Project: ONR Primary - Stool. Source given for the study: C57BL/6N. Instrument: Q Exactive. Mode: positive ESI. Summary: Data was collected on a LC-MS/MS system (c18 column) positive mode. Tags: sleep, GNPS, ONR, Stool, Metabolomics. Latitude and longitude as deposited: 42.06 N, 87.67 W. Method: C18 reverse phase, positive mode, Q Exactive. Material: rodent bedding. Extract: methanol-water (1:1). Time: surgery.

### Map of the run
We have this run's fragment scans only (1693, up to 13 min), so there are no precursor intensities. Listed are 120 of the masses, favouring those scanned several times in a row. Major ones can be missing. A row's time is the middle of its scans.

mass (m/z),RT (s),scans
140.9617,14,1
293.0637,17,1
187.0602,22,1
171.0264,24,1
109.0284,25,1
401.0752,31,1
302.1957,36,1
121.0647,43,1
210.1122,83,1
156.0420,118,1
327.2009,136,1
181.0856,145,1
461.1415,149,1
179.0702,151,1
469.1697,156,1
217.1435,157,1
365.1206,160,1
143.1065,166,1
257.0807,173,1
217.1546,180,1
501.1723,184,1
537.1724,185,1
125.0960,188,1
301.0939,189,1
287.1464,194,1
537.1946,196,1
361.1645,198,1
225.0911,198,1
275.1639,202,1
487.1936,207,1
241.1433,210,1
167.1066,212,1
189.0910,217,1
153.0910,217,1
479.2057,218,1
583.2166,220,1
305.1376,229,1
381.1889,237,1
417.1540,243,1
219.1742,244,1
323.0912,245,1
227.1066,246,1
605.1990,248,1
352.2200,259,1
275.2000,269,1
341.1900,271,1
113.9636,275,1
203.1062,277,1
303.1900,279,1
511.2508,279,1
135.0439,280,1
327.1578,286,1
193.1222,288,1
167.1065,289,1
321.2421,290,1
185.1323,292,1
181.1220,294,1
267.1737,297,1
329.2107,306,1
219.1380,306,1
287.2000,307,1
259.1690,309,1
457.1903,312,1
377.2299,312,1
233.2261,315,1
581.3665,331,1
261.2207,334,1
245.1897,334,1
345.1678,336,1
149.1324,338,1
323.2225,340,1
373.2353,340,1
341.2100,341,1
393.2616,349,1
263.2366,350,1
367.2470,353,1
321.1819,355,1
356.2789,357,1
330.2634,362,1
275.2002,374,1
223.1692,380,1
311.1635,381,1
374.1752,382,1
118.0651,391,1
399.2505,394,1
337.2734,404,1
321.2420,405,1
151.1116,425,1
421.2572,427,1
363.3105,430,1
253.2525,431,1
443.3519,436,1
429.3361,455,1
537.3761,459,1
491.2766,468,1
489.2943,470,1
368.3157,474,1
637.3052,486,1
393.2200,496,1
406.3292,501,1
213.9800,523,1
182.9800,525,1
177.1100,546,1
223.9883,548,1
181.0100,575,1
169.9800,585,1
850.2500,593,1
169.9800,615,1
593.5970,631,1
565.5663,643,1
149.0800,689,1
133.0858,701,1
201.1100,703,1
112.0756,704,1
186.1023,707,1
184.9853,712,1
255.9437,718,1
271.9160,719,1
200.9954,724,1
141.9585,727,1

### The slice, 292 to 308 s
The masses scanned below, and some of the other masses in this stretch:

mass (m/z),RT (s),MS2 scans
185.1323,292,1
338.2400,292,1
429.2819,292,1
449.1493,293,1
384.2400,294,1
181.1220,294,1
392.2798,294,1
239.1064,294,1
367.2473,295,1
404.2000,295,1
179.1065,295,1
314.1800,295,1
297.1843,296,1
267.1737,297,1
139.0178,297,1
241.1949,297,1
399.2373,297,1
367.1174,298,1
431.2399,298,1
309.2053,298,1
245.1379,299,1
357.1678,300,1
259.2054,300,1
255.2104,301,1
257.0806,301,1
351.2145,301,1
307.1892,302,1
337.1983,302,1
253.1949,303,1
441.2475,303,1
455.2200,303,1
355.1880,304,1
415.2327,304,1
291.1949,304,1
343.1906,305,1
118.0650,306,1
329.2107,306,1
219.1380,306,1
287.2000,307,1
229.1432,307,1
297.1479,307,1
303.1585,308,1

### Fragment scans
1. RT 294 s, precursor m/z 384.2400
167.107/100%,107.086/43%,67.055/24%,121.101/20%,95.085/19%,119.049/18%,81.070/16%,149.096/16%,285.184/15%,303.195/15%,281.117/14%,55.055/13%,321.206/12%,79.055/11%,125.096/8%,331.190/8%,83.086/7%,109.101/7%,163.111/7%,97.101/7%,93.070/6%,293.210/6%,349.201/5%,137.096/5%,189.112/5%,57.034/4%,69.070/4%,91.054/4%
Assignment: Low-mass fragments fit 121.101 C9H13+, 107.086 C8H11+, 95.085 C7H11+, 81.070 C6H9+, 67.055 C5H7+. No confident formula. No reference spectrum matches.

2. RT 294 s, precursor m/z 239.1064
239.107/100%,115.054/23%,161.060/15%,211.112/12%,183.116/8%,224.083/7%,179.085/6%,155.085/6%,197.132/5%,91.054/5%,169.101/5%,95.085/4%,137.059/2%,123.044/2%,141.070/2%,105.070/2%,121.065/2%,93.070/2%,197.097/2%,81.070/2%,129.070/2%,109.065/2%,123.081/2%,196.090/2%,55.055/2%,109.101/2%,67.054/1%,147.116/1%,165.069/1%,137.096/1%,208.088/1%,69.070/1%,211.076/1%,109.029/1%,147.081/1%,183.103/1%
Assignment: Fragment formulas: 211.112 C15H15O+, 183.116 C14H15+, 161.060 C10H9O2+, 115.054 C9H7+. The ion is C16H15O2+. Estimated probability 1.00.

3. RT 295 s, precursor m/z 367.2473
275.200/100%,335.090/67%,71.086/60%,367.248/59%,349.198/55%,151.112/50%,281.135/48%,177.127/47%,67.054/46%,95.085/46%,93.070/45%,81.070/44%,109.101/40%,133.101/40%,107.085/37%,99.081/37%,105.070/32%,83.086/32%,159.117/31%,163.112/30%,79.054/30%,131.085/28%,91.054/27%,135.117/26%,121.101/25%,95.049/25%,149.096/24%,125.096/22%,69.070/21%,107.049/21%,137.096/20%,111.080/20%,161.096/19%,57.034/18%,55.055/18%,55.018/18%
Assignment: Assigned product ions: 275.200 C18H27O2+, 71.086 C5H11+. The ion is C21H35O5+. Estimated probability 0.99.

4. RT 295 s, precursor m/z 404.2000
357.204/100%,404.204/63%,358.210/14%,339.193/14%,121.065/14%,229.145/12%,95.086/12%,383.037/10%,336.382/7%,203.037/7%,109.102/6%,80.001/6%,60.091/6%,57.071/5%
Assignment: Low-mass fragments fit 121.065 C8H9O+, 95.086 C7H11+. Candidate ion formulas, none certain: C21H30N3O3S+, score 0.09. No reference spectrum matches.

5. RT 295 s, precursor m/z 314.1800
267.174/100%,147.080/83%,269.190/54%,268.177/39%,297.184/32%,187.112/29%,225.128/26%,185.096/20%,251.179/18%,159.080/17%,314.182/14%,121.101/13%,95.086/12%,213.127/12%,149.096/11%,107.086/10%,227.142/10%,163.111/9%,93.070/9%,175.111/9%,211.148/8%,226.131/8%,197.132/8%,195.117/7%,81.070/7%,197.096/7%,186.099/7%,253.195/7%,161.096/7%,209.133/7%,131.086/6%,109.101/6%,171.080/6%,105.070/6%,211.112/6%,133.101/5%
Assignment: Low-mass fragments fit 163.111 C11H15O+, 149.096 C10H13O+, 121.101 C9H13+, 107.086 C8H11+, 95.086 C7H11+. No confident formula. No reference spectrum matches.

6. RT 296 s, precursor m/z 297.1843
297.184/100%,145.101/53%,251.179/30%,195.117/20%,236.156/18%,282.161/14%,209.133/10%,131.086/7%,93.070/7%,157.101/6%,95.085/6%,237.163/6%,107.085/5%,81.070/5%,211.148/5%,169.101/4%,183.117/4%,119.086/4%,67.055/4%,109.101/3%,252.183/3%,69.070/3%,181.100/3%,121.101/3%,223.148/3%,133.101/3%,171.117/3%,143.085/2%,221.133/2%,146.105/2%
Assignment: The ion is C20H25O2+. Estimated probability 1.00. Class: Prenol lipids.

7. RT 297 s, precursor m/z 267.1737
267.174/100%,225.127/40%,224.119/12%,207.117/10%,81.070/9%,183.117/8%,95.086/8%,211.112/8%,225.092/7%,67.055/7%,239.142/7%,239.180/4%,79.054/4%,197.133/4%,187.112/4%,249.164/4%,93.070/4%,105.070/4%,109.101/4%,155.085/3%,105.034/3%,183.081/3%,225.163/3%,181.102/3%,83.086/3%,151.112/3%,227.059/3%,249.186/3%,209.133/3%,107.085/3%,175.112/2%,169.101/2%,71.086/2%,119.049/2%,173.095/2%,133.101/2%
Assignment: Fragment formulas: 225.127 C16H17O+, 207.117 C16H15+. The ion is C19H23O+. Estimated probability 1.00.

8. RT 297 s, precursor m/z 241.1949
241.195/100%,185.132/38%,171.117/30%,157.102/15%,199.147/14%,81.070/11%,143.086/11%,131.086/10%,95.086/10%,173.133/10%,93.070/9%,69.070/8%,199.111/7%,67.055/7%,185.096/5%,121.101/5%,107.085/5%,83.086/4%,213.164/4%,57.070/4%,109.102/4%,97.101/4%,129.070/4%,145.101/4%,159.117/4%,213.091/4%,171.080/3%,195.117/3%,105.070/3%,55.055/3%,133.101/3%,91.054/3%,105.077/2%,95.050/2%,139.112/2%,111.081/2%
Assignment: The ion is C18H25+. Estimated probability 1.00.

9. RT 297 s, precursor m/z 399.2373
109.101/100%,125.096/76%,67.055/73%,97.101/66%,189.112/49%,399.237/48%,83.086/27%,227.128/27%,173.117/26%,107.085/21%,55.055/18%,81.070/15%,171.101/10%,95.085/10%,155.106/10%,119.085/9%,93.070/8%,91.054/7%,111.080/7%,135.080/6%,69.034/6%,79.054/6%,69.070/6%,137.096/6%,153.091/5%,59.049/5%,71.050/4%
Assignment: Fragment formulas: 189.112 C9H17O4+, 125.096 C8H13O+, 109.101 C8H13+, 97.101 C7H13+, 83.086 C6H11+, 67.055 C5H7+. The ion is C21H35O7+. Estimated probability 0.94.

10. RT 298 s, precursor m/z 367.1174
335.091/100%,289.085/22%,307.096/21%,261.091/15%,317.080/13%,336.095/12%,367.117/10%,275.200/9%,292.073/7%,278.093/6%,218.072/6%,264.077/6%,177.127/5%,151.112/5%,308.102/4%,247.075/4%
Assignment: Assigned ions: 335.091 C20H15O5+, 289.085 C19H13O3+. The ion is C21H19O6+. Estimated probability 0.99.

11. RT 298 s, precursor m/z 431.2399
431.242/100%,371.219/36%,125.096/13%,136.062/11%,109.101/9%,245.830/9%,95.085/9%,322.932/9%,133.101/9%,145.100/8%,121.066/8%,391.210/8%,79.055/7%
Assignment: Neutral losses: C2H4O2 to 371.219. Tentative composition C23H36NaO6+. Estimated probability 0.83.

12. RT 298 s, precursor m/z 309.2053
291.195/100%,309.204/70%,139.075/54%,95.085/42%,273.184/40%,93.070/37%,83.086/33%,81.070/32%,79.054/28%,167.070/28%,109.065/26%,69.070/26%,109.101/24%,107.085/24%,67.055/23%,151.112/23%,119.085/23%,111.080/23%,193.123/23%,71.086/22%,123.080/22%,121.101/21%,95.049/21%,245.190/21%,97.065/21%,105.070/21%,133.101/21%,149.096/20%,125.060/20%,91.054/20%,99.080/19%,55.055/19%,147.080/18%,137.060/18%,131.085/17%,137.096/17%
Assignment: Fragment formulas: 291.195 C18H27O3+, 273.184 C18H25O2+, 139.075 C8H11O2+, 95.085 C7H11+, 93.070 C7H9+, 83.086 C6H11+. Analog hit: FA 18:2;O3 | [M+H-2H2O]+ | delta +15.9949 | +O. Ion formula C18H29O4+. Treat the relationship as a lead only.

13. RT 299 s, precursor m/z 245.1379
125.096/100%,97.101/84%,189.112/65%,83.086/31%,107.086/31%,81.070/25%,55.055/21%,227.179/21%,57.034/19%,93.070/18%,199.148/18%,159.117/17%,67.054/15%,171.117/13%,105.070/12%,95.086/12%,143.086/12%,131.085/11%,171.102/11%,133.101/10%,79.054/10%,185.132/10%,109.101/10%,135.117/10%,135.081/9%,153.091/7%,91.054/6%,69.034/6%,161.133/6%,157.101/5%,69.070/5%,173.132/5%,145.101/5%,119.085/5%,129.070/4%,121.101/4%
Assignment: Assigned ions: 189.112 C9H17O4+, 125.096 C8H13O+, 107.086 C8H11+, 97.101 C7H13+, 83.086 C6H11+, 81.070 C6H9+. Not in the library, but it fragments like Diethyl 2-methyl-3-oxosuccinate (CCOC(=O)C(=O)C(C)C(=O)OCC) offset by +42.0470 = +C3H6. Ion C12H21O5+, neutral C12H20O5. The link is tentative.

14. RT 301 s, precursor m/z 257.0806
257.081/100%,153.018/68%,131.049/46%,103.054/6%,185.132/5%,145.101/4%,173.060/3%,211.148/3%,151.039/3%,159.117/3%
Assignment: Peaks explained: 153.018 C7H5O4+, 131.049 C9H7O+. C15H13O4+; most likely C15H12O4 as [M+H]+. No structure assigned. Estimated probability 0.99.
Structure candidates for C15H12O4 [M+H]+, most likely first: Pinocembrin, O=C1CC(c2ccccc2)Oc2cc(O)cc(O)c21, p=0.33; Pinocembrin chalcone, O=C(C=Cc1ccccc1)c1c(O)cc(O)cc1O, p=0.08; other, p=0.59

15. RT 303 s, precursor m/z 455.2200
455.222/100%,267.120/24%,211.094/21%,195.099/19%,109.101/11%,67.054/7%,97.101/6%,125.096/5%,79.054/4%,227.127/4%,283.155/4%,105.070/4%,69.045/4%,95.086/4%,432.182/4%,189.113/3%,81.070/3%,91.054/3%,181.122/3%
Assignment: Low-mass fragments fit 125.096 C8H13O+, 109.101 C8H13+, 97.101 C7H13+, 79.054 C6H7+, 67.054 C5H7+. No confident formula. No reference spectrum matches.

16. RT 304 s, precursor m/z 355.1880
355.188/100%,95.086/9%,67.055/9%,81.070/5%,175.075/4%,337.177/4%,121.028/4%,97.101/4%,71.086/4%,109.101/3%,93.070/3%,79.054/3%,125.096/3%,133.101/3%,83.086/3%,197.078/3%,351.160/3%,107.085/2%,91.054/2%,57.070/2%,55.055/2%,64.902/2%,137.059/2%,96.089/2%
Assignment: Peaks explained: 95.086 C7H11+, 67.055 C5H7+. C20H28NaO4+; most likely C20H28O4 as [M+Na]+. No structure assigned. Estimated probability 0.98.

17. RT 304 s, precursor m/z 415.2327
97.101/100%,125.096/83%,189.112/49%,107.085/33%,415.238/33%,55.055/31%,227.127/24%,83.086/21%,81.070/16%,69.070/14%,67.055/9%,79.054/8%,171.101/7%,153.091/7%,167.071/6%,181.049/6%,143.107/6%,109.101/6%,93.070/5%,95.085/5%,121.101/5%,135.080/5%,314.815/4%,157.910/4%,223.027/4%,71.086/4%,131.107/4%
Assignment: Peaks explained: 189.112 C9H17O4+, 125.096 C8H13O+, 97.101 C7H13+. The ion is C21H35O8+. Estimated probability 0.94.

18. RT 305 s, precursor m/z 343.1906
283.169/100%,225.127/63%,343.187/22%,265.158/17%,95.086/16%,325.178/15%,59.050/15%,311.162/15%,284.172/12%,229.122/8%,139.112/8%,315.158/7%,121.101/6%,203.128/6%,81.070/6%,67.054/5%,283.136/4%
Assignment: Fragments: 283.169 C19H23O2+, 265.158 C19H21O+, 225.127 C16H17O+. The ion is C21H27O4+. Estimated probability 1.00. Class: Prenol lipids.

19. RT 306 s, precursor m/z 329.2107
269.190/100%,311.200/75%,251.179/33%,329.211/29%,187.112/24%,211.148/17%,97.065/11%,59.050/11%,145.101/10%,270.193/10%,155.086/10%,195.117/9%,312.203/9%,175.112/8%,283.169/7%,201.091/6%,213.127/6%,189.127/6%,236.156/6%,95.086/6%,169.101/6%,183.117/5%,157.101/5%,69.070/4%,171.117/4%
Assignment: Peaks explained: 311.200 C21H27O2+, 269.190 C19H25O+, 251.179 C19H23+. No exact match. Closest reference: 9-hydroxy-7-(2-hydroxypropan-2-yl)-1,4a-dimethyl-2,3,4,9,10,10a-hexahydrophenanthrene-1-carboxylic acid, CC(C)(O)c1ccc2c(c1)C(O)CC1C(C)(C(=O)O)CCCC21C ([M+H-H2O]+ 315.1955), shifted by +14.0157 (+CH2). Ion formula C21H29O3+. Most simply one more CH2 (methylated form or homolog), position undetermined. The formula is firmer than the structure.

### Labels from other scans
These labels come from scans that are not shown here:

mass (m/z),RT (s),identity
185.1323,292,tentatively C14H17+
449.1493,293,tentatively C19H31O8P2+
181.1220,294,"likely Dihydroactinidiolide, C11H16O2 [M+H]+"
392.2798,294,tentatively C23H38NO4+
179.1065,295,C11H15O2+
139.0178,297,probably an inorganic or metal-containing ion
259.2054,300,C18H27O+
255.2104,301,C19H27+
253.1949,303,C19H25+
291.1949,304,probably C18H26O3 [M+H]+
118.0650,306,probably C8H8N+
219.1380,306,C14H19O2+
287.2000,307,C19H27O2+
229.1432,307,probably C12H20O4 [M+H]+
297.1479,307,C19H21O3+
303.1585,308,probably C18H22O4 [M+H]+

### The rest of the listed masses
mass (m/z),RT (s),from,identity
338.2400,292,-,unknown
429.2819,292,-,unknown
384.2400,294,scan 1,unknown
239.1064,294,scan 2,C16H15O2+
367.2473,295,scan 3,C21H35O5+
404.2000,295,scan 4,unknown
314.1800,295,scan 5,unknown
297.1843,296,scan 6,C20H25O2+
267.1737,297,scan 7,C19H23O+
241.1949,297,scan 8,C18H25+
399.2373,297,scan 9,C21H35O7+
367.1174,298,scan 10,C21H19O6+
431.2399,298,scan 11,tentatively C23H36NaO6+
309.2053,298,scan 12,C18H29O4+
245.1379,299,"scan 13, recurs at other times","C12H21O5+ (perhaps background, or a peak's tail)"
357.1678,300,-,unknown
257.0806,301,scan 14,probably C15H12O4 [M+H]+
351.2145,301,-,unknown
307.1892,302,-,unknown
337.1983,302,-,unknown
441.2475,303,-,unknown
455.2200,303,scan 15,unknown
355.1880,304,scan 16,probably C20H28O4 [M+Na]+
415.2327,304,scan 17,C21H35O8+
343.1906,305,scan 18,C21H27O4+
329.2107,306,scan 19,C21H29O3+